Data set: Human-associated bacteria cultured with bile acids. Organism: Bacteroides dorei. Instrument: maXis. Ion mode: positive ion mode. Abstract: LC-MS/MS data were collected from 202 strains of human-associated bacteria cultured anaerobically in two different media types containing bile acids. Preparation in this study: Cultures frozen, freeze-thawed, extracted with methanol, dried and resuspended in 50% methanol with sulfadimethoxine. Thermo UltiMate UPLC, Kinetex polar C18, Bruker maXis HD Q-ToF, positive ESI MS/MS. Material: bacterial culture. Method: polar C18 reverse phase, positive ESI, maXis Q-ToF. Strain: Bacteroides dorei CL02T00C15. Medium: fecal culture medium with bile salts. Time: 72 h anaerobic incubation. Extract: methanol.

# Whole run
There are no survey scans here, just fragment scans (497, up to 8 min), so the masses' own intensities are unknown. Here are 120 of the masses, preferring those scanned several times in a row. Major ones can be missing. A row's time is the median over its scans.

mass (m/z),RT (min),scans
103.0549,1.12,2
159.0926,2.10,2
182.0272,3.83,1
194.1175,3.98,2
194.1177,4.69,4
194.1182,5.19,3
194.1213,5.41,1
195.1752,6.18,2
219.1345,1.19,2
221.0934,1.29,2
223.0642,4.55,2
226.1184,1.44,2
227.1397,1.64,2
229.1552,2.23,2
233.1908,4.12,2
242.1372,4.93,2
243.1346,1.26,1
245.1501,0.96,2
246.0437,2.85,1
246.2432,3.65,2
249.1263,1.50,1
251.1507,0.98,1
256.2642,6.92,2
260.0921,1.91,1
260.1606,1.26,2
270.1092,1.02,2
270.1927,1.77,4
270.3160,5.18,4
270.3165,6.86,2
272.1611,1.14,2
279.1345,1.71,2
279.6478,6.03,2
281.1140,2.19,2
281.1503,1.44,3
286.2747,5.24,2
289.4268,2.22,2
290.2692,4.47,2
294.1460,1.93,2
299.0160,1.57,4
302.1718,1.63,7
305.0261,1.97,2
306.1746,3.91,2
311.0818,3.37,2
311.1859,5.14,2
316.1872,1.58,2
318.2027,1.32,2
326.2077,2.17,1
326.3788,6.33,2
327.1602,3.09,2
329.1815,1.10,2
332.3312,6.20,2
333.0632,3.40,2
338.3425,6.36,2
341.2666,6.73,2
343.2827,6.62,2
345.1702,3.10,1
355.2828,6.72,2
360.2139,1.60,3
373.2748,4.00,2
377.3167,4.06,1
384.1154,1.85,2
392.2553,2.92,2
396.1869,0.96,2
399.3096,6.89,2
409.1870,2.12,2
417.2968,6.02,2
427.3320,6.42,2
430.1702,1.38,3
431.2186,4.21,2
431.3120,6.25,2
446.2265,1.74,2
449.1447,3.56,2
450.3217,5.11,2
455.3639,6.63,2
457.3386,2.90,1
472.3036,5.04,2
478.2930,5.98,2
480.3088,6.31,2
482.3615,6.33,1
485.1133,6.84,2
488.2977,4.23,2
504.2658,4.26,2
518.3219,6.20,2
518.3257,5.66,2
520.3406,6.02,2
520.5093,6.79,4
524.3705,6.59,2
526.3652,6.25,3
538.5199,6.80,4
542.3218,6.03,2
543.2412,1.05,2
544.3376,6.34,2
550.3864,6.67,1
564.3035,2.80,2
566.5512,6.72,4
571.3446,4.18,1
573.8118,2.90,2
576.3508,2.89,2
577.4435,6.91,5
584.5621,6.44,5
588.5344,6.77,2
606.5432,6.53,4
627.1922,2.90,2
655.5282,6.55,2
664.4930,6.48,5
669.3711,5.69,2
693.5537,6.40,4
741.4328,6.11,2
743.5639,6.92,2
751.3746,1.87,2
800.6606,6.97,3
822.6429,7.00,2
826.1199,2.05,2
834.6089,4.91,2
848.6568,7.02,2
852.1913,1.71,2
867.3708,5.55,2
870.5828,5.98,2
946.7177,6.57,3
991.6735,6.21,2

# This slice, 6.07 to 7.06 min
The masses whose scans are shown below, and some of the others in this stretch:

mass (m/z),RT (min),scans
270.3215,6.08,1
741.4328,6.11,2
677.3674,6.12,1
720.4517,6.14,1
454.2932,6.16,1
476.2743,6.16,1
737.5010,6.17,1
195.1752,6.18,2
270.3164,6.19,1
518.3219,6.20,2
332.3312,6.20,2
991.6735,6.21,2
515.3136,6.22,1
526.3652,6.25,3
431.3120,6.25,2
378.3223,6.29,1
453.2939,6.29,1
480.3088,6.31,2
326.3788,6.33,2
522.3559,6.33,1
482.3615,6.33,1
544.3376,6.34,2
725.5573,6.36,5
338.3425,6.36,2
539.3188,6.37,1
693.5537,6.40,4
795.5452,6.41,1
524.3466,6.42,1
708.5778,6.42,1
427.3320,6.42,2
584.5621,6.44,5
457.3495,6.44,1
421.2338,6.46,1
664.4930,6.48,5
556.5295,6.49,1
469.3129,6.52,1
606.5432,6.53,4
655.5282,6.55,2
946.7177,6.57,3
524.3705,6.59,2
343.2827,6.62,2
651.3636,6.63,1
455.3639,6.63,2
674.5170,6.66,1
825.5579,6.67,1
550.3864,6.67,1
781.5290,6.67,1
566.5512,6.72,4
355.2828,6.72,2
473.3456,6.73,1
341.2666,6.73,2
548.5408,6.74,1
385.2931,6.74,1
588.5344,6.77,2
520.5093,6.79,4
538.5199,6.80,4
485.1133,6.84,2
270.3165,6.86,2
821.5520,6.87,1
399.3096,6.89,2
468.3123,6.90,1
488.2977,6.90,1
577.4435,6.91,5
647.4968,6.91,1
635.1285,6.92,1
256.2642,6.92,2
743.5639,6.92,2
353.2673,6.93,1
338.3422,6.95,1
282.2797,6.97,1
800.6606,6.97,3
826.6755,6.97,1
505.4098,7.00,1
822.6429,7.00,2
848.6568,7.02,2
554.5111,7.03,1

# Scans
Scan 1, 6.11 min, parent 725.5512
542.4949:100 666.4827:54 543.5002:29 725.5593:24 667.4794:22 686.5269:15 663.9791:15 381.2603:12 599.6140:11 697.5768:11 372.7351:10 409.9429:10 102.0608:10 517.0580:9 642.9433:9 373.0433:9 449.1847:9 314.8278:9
Neutral losses: C3H9N to 666.4827.

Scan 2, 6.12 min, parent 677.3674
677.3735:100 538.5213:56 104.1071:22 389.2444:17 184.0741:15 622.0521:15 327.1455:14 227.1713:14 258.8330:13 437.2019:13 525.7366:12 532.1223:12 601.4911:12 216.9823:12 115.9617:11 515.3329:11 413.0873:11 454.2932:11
Best ion formula, uncertain: C36H49N6O7+. This spectrum alone may not be enough to confirm it.

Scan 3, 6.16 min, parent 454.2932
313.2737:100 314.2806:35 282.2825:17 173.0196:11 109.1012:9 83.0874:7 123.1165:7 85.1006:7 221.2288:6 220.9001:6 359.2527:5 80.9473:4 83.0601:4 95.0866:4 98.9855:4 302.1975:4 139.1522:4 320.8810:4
LPE 16:0, C21H44NO7P, [M+H]+; lysophosphatidylethanolamine by its class-specific fragments.
Annotated peaks:
m/z 85.1006 C6H13+
m/z 95.0866 C7H11+
m/z 98.9855 H4O4P+
m/z 109.1012 C8H13+
m/z 123.1165 C9H15+
m/z 313.2737 C19H37O3+

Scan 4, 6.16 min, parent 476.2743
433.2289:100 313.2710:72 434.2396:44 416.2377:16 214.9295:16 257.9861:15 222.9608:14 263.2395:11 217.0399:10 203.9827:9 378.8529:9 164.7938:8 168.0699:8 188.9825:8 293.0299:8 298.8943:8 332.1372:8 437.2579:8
Comes out with scan 3, and together they fit one molecule, C21H44NO7P, as [M+H]+ there and [M+Na]+ here. That would make the ion C21H44NNaO7P+.

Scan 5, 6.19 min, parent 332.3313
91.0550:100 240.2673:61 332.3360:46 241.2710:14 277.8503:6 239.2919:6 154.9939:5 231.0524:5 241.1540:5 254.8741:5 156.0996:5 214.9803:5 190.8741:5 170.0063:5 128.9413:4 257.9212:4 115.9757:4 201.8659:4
[M]+ of C23H42N: Benzyl-dimethyl-tetradecylammonium, CCCCCCCCCCCCCC[N+](C)(C)Cc1ccccc1, or an isomer much like it. This scan alone may not settle the call.
Annotated peaks:
m/z 91.0550 C7H7+
m/z 332.3360 precursor
Structure candidates, most likely first:
Benzyl-dimethyl-tetradecylammonium, CCCCCCCCCCCCCC[N+](C)(C)Cc1ccccc1 as [M]+, p=30%
Piptamine(antibiotic), CCCCCCCCCCCCCCCN(C)Cc1ccccc1 as [M+H]+, p=4%
N-benzylhexadecan-1-amine, CCCCCCCCCCCCCCCCNCc1ccccc1 as [M+H]+, p=3%
not listed, p=63%

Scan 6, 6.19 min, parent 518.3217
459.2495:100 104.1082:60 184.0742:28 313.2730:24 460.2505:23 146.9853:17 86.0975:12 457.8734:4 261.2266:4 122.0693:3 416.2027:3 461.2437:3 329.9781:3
Likely the lipid LPC 16:0 (C24H50NO7P, [M+Na]+).
Annotated peaks:
m/z 86.0975 C5H12N+
m/z 104.1082 C5H14NO+
m/z 146.9853 C4H4O4P+
m/z 313.2730 C19H37O3+
m/z 459.2495 C21H41NaO7P+ loss of C3H9N

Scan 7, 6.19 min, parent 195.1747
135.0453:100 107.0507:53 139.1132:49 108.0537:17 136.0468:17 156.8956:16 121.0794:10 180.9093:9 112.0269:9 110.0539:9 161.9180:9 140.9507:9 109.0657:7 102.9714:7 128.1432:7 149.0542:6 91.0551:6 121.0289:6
The ion is C13H23O+. This scan alone may not settle the call. Some main peaks are unassigned, so the spectrum may be mixed.

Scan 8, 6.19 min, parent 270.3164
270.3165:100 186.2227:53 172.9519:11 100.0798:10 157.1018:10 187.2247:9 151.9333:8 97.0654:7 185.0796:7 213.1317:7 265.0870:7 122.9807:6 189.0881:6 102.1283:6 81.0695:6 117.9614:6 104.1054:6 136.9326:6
The ion is C18H40N+.

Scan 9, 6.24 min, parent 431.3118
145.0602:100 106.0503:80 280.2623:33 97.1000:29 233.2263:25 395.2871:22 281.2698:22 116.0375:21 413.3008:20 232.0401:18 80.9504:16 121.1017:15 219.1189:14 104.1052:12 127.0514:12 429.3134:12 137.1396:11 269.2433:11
Best ion formula, uncertain: C22H43N2O6+. This scan alone may not settle the call.

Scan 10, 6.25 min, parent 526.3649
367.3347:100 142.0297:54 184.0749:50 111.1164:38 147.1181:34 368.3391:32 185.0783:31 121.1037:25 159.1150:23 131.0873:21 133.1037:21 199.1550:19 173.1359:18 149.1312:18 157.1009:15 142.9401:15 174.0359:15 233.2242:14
Fragments with one fitting formula: 147.1181 C11H15+, 111.1164 C8H15+.

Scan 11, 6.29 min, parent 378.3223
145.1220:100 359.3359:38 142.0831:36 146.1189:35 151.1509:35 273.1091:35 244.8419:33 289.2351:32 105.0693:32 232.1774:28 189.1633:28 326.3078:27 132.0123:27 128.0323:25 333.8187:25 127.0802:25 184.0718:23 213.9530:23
Best ion formula, uncertain: C20H44NO5+. Some main peaks are unassigned, so the spectrum may be mixed.

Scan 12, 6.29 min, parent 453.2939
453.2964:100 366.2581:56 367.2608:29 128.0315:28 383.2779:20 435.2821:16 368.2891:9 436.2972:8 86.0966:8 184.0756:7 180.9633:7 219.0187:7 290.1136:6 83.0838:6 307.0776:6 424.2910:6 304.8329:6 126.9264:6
Likely formula C22H42N2O6 ([M+Na]+, ion C22H42N2NaO6+). Class: Carboxylic acids and derivatives. This scan alone may not settle the call.
Annotated peaks:
m/z 86.0966 C5H12N+
m/z 128.0315 C3H7NNaO3+
m/z 184.0756 C12H10NO+
m/z 367.2608 C20H35N2O4+
m/z 383.2779 C20H40NaO5+ loss of C2H2N2O
m/z 435.2821 C22H40N2NaO5+ loss of H2O
m/z 453.2964 precursor

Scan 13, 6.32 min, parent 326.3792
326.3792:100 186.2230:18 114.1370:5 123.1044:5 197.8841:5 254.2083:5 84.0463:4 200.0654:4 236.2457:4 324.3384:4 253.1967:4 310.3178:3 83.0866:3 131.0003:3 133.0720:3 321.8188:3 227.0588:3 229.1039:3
Best ion formula, uncertain: C22H48N+.

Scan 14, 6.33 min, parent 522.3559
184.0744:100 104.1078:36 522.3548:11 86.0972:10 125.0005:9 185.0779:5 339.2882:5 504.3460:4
Lipid: LPC 18:1 (C26H52NO7P, [M+H]+).
Annotated peaks:
m/z 86.0972 C5H12N+
m/z 104.1078 C5H14NO+
m/z 125.0005 C2H6O4P+
m/z 184.0744 C5H15NO4P+
m/z 504.3460 C26H51NO6P+ loss of H2O
m/z 522.3548 precursor

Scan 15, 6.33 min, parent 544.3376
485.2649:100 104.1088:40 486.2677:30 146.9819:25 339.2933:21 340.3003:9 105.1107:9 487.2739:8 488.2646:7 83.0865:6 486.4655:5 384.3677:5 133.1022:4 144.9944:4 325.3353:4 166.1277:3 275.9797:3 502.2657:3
Elutes with scan 14, and together they fit one molecule, C26H52NO7P, as [M+H]+ there and [M+Na]+ here. So this ion is probably C26H52NNaO7P+.
Annotated peaks:
m/z 83.0865 C6H11+
m/z 133.1022 C10H13+
m/z 146.9819 C2H5NaO4P+
m/z 339.2933 C24H37N+•
m/z 485.2649 C23H43NaO7P+ loss of C3H9N

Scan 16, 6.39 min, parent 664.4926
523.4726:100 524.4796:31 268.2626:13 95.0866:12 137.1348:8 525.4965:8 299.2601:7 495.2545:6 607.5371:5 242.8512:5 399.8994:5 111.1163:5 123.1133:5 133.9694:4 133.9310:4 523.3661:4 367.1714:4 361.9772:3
Level 3: PE 30:0 | C35H70NO8P | [M+H]+.
Annotated peaks:
m/z 95.0866 C7H11+
m/z 111.1163 C8H15+
m/z 299.2601 C18H35O3+
m/z 523.4726 C33H63O4+

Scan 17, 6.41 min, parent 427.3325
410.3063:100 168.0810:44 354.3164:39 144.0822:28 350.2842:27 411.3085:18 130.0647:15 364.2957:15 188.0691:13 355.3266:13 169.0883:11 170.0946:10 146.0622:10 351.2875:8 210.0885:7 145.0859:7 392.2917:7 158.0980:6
Likely formula C27H42N2O2 ([M+H]+, ion C27H43N2O2+).
Annotated peaks:
m/z 130.0647 C9H8N+
m/z 144.0822 C10H10N+
m/z 158.0980 C11H12N+
m/z 168.0810 C12H10N+
m/z 169.0883 C12H11N+•
m/z 350.2842 C25H36N+ loss of C2H7NO2
m/z 354.3164 C25H40N+ loss of C2H3NO2
m/z 355.3266 C25H41N+•
m/z 410.3063 C27H40NO2+ loss of NH3
Structure candidates for C27H42N2O2 [M+H]+, most likely first:
CCCCCCCCCCCCCCCC1NC(C(=O)O)Cc2c1[nH]c1ccccc21 (in silico), p=21%
not listed, p=79%

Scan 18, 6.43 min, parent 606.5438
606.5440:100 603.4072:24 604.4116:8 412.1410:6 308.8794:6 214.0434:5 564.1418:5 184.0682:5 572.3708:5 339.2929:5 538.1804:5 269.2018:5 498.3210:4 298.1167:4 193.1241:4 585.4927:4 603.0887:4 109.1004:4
The ion is C36H73NNaO4+. This ion alone may not settle the call.

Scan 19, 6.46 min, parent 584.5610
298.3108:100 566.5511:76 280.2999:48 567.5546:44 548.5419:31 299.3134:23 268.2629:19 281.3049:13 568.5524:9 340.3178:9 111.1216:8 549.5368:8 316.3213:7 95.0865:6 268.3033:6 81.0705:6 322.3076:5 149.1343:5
Likely formula C36H73NO4 ([M+H]+, ion C36H74NO4+). Class: Sphingolipids.
Annotated peaks:
m/z 81.0705 C6H9+
m/z 95.0865 C7H11+
m/z 268.2629 C17H34NO+
m/z 280.2999 C19H38N+
m/z 298.3108 C19H40NO+
m/z 316.3213 C19H42NO2+
m/z 548.5419 C36H70NO2+ loss of 2 H2O
m/z 566.5511 C36H72NO3+ loss of H2O

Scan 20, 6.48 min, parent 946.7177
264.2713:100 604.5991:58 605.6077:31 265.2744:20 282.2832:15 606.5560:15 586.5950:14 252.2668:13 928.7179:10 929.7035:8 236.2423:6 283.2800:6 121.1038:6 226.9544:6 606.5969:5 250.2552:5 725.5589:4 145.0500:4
Likely formula C52H99NO13 ([M+H]+, ion C52H100NO13+).

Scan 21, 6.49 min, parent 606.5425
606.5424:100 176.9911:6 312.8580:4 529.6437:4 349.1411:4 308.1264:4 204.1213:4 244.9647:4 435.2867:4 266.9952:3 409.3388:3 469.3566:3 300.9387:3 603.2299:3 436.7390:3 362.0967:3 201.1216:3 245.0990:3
The ion is C36H73NNaO4+. This ion alone may not settle the call.

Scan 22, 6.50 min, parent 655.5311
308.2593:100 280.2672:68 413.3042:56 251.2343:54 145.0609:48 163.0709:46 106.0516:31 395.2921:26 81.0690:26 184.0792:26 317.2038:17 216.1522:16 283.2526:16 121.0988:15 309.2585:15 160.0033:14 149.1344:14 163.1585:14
Fragments with one fitting formula: 145.0609 C5H9N2O3+.

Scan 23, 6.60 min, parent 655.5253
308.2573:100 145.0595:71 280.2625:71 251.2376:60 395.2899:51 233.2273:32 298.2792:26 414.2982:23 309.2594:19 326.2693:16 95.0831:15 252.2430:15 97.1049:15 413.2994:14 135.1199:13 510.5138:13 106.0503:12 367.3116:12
Best ion formula, uncertain: C37H71N2O7+. This spectrum alone may not be enough to confirm it.

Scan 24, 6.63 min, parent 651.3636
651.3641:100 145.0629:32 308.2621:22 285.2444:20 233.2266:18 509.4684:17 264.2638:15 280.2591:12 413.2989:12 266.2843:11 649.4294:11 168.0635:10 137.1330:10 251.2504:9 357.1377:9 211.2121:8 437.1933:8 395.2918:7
Fragments with one fitting formula: 137.1330 C10H17+.

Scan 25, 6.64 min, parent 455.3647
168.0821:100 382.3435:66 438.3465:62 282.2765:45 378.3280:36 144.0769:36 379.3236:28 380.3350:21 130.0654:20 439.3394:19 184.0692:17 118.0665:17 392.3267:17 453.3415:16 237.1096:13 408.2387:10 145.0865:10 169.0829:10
Best ion formula, uncertain: C29H47N2O2+. This scan alone may not settle the call.

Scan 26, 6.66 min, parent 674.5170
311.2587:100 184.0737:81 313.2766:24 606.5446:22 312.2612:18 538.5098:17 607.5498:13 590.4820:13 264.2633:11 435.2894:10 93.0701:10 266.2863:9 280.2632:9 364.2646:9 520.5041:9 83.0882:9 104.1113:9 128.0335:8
Fragments with one fitting formula: 93.0701 C7H9+.

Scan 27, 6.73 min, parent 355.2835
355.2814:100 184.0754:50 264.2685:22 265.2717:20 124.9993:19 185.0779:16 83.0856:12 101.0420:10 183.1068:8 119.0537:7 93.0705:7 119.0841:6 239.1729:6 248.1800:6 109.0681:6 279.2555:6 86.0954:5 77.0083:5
Fragments with one fitting formula: 93.0705 C7H9+, 83.0856 C6H11+.

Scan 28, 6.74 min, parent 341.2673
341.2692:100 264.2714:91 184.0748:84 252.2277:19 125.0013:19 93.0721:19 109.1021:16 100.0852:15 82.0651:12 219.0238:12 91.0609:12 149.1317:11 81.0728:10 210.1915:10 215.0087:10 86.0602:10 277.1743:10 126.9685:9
Fragments with one fitting formula: 109.1021 C8H13+, 86.0602 C4H8NO+, 82.0651 C5H8N+.

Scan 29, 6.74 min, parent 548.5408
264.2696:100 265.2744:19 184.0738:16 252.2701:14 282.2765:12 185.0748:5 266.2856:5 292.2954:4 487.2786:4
Fragments are those of a ceramide. Mass fits Cer 18:1;O2/18:0, C36H71NO3, as [M+H-H2O]+. Double-bond positions are not determined.
Annotated peaks:
m/z 252.2701 C17H34N+
m/z 264.2696 C18H34N+
m/z 266.2856 C18H36N+

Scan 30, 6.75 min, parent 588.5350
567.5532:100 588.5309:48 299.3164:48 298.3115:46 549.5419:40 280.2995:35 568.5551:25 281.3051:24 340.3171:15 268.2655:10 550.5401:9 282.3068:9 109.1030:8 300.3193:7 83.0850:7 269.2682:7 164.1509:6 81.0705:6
Best ion formula, uncertain: C36H71NNaO3+. This ion alone may not settle the call.

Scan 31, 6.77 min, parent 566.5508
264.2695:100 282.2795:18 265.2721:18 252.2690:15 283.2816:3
The fragments point to ceramide: Cer 18:1;O2/18:0, C36H71NO3, [M+H]+.
Annotated peaks:
m/z 252.2690 C17H34N+
m/z 264.2695 C18H34N+
m/z 282.2795 C18H36NO+

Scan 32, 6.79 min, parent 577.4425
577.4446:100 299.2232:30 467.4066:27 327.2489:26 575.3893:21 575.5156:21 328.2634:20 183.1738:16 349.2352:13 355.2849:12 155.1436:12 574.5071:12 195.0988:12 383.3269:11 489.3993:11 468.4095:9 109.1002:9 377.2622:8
Not annotated.

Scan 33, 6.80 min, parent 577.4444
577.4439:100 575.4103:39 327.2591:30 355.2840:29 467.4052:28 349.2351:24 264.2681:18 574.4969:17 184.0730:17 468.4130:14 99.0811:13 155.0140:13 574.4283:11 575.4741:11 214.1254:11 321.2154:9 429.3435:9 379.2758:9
Fragments with one fitting formula: 99.0811 C6H11O+.

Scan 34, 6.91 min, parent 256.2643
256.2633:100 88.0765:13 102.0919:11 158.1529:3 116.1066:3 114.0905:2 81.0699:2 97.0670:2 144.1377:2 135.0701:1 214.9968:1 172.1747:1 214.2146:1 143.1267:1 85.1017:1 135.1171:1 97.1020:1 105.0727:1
Likely formula C16H33NO ([M+H]+, ion C16H34NO+). Class: Fatty Acyls.
Annotated peaks:
m/z 81.0699 C6H9+
m/z 85.1017 C6H13+
m/z 88.0765 C4H10NO+
m/z 97.1020 C7H13+
m/z 102.0919 C5H12NO+
m/z 116.1066 C6H14NO+
m/z 135.1171 C10H15+
m/z 256.2633 precursor

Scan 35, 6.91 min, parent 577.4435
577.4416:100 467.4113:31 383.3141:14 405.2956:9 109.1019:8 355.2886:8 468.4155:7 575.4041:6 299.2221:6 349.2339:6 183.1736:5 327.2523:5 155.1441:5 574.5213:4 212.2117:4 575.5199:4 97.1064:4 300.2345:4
Fragments with one fitting formula: 155.1441 C10H19O+, 109.1019 C8H13+.

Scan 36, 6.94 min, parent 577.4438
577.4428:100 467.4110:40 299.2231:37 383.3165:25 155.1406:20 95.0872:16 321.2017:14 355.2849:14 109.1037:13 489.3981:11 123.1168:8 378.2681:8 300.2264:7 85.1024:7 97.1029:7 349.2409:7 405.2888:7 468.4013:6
Best ion formula, uncertain: C33H62NaO6+.
Annotated peaks:
m/z 85.1024 C6H13+
m/z 123.1168 C9H15+
m/z 299.2231 C17H31O4+
m/z 489.3981 C31H53O4+
m/z 577.4428 precursor

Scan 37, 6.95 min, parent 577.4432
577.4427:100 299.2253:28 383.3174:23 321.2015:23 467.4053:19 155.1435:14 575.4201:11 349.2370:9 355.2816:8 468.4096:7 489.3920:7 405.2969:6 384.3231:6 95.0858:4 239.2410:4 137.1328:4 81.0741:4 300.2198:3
Best ion formula, uncertain: C33H62NaO6+. This scan alone may not settle the call.

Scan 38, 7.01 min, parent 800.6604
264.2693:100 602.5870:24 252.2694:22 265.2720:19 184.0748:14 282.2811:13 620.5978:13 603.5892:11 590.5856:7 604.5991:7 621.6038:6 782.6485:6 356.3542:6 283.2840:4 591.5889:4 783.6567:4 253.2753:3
Likely formula C46H89NO9 ([M+H]+, ion C46H90NO9+).
Annotated peaks:
m/z 252.2694 C17H34N+
m/z 264.2693 C18H34N+
m/z 282.2811 C18H36NO+
m/z 356.3542 C22H46NO2+
m/z 590.5856 C39H76NO2+
m/z 602.5870 C40H76NO2+
m/z 620.5978 C40H78NO3+
m/z 782.6485 C46H88NO8+ loss of H2O

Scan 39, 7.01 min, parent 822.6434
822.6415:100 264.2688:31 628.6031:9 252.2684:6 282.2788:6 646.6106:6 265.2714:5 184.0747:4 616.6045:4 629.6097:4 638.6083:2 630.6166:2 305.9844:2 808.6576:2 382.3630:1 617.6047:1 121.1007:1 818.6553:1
Comes out with scan 38, and together they fit one molecule, C46H89NO9, as [M+H]+ there and [M+Na]+ here. Without that clue: Best ion formula, uncertain: C48H89NO7P+. This scan alone may not settle the call.
Annotated peaks:
m/z 184.0747 C5H15NO4P+
m/z 252.2684 C17H34N+
m/z 264.2688 C18H34N+
m/z 282.2788 C18H36NO+
m/z 616.6045 C41H78NO2+
m/z 628.6031 C42H78NO2+
m/z 638.6083 C40H80NO4+
m/z 822.6415 precursor

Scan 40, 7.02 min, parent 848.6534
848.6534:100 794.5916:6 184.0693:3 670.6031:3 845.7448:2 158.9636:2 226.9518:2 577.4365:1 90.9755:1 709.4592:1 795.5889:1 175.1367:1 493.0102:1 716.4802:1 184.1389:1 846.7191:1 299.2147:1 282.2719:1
Best ion formula, uncertain: C50H91NO7P+. This scan alone may not settle the call.

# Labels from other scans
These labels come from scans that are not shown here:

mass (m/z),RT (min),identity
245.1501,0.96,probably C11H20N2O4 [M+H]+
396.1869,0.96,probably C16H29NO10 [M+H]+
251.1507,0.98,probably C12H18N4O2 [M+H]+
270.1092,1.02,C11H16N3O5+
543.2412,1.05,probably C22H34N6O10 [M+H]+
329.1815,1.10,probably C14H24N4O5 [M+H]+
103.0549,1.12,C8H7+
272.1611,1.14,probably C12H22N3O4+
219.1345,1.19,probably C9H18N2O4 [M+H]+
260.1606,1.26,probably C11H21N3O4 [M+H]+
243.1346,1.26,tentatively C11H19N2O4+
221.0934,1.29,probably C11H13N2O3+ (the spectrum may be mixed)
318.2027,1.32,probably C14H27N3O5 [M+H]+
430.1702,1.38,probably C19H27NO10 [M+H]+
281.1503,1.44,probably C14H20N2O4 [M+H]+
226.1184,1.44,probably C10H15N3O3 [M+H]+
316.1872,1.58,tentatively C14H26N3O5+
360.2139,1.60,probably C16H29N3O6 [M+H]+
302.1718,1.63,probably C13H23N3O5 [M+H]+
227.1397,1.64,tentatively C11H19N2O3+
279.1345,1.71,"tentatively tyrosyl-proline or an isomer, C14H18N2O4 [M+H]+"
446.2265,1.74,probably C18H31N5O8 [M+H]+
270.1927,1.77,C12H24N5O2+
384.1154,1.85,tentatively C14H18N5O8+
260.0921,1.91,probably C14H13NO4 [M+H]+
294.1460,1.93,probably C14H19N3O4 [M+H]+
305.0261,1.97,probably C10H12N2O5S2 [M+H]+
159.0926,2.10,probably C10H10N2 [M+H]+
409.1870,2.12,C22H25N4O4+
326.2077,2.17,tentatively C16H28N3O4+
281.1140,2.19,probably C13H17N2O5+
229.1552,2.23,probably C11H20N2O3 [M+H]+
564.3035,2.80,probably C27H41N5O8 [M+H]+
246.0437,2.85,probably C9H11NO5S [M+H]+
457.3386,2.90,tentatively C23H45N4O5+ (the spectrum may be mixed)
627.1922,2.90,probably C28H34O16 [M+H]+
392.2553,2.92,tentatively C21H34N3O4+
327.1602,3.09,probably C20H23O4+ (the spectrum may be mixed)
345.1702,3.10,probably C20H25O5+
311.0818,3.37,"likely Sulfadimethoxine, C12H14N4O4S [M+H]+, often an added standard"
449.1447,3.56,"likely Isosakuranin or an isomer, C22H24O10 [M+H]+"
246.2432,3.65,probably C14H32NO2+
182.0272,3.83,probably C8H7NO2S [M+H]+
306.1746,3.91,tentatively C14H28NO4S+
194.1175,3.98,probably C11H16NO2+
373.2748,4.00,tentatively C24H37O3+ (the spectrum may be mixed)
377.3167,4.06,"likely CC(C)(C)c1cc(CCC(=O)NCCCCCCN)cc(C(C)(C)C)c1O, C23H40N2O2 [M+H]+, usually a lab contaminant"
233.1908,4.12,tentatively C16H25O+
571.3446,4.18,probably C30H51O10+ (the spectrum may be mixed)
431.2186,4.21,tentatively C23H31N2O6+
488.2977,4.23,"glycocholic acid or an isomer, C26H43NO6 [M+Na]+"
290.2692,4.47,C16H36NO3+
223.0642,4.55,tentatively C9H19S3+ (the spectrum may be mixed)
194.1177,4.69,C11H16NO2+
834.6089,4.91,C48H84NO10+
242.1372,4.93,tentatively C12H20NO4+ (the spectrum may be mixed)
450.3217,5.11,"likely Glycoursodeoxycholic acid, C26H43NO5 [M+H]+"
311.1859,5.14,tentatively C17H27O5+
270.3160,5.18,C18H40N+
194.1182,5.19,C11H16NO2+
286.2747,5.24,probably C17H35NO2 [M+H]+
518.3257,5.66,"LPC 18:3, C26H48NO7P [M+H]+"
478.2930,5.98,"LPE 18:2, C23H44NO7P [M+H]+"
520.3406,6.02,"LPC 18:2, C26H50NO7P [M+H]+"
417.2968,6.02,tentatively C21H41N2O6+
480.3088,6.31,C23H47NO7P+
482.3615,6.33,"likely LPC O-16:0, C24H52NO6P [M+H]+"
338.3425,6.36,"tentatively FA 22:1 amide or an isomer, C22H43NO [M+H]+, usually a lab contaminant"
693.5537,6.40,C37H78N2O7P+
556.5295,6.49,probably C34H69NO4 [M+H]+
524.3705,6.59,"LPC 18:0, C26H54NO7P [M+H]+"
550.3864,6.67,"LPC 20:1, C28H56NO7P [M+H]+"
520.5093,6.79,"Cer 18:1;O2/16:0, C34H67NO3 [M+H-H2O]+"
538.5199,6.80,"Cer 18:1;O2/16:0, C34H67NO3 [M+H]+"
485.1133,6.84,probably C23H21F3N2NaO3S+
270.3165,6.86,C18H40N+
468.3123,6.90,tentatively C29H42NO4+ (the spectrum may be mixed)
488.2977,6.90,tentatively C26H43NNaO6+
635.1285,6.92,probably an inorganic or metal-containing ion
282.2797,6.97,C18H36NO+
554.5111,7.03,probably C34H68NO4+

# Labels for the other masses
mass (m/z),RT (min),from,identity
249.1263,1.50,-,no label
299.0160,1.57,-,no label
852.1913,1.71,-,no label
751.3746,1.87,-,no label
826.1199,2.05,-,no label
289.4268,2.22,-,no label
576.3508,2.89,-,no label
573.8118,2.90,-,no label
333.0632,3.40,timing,"probably [M+Na]+ of the molecule that gives 311.0818 (likely Sulfadimethoxine), often an added standard"
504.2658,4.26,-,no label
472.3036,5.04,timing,probably [M+Na]+ of the molecule that gives 450.3217 (likely Glycoursodeoxycholic acid)
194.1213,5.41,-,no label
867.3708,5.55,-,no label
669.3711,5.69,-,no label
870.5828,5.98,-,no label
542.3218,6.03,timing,probably [M+Na]+ of the molecule that gives 520.3406 (LPC 18:2)
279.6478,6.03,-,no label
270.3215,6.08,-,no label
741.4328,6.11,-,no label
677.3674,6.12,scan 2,tentatively C36H49N6O7+
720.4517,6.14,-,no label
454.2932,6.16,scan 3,"LPE 16:0, C21H44NO7P [M+H]+"
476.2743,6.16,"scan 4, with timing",probably [M+Na]+ of the molecule that gives 454.2932 (LPE 16:0)
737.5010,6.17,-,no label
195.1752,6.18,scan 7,probably C13H23O+ (the spectrum may be mixed)
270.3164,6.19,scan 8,probably C18H40N+
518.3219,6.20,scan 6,"likely LPC 16:0, C24H50NO7P [M+Na]+"
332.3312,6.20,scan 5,"likely Benzyl-dimethyl-tetradecylammonium or an isomer, C23H42N [M]+, usually a lab contaminant"
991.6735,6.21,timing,probably [2M+H]+ of the molecule that gives 518.3219 (likely LPC 16:0)
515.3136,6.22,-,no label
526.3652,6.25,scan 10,no label
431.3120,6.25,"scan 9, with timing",probably [M+H]+ of the molecule that gives 453.2939 (C22H42N2O6)
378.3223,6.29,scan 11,tentatively C20H44NO5+ (the spectrum may be mixed)
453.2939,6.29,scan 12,probably C22H42N2O6 [M+Na]+
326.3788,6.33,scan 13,tentatively C22H48N+
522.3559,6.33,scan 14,"LPC 18:1, C26H52NO7P [M+H]+"
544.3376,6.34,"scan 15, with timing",probably [M+Na]+ of the molecule that gives 522.3559 (LPC 18:1)
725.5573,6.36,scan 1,no label
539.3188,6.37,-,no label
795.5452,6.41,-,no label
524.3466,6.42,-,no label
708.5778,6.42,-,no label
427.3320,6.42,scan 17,probably C27H42N2O2 [M+H]+
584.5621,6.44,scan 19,probably C36H73NO4 [M+H]+
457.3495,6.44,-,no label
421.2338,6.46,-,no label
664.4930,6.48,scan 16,"PE 30:0, C35H70NO8P [M+H]+"
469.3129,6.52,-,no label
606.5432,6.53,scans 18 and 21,probably C36H73NNaO4+
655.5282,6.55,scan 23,tentatively C37H71N2O7+
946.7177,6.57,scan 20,probably C52H99NO13 [M+H]+
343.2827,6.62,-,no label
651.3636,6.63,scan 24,no label
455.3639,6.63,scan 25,tentatively C29H47N2O2+
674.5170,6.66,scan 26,no label
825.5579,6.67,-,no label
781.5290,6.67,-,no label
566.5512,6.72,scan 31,"Cer 18:1;O2/18:0, C36H71NO3 [M+H]+"
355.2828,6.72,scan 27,no label
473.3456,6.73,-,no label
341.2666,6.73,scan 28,no label
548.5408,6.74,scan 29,"Cer 18:1;O2/18:0, C36H71NO3 [M+H-H2O]+"
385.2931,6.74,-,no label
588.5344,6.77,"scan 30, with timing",probably [M+Na]+ of the molecule that gives 566.5512 (Cer 18:1;O2/18:0)
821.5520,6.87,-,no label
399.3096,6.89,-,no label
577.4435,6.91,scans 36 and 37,tentatively C33H62NaO6+
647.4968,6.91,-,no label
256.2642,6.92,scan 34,probably C16H33NO [M+H]+
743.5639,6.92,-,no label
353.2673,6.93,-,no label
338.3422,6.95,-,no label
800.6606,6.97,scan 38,probably C46H89NO9 [M+H]+
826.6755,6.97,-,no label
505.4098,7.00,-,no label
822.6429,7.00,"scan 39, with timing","tentatively C48H89NO7P+, though it may just be [M+Na]+ of the molecule that gives 800.6606 (C46H89NO9)"
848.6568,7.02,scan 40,tentatively C50H91NO7P+

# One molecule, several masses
- At 3.37 min, 2 masses probably come from one molecule, likely Sulfadimethoxine (C12H14N4O4S), often an added standard: 311.0818 [M+H]+ and 333.0632 [M+Na]+.
- At 5.11 min, 2 masses probably come from one molecule, likely Glycoursodeoxycholic acid (C26H43NO5): 450.3217 [M+H]+ and 472.3036 [M+Na]+.
- At 6.02 min, 2 masses probably come from one molecule, LPC 18:2 (C26H50NO7P): 520.3406 [M+H]+ and 542.3218 [M+Na]+.
- At 6.16 min, 2 masses probably come from one molecule, LPE 16:0 (C21H44NO7P): 454.2932 [M+H]+ and 476.2743 [M+Na]+.
- At 6.20 min, 2 masses probably come from one molecule, likely LPC 16:0 (C24H50NO7P): 518.3219 [M+Na]+ and 991.6735 [2M+H]+.
- At 6.29 min, 2 masses probably come from one molecule, C22H42N2O6: 453.2939 [M+Na]+ and 431.3120 [M+H]+.
- At 6.33 min, 2 masses probably come from one molecule, LPC 18:1 (C26H52NO7P): 522.3559 [M+H]+ and 544.3376 [M+Na]+.
- At 6.72 min, 2 masses probably come from one molecule, Cer 18:1;O2/18:0 (C36H71NO3): 566.5512 [M+H]+ and 588.5344 [M+Na]+.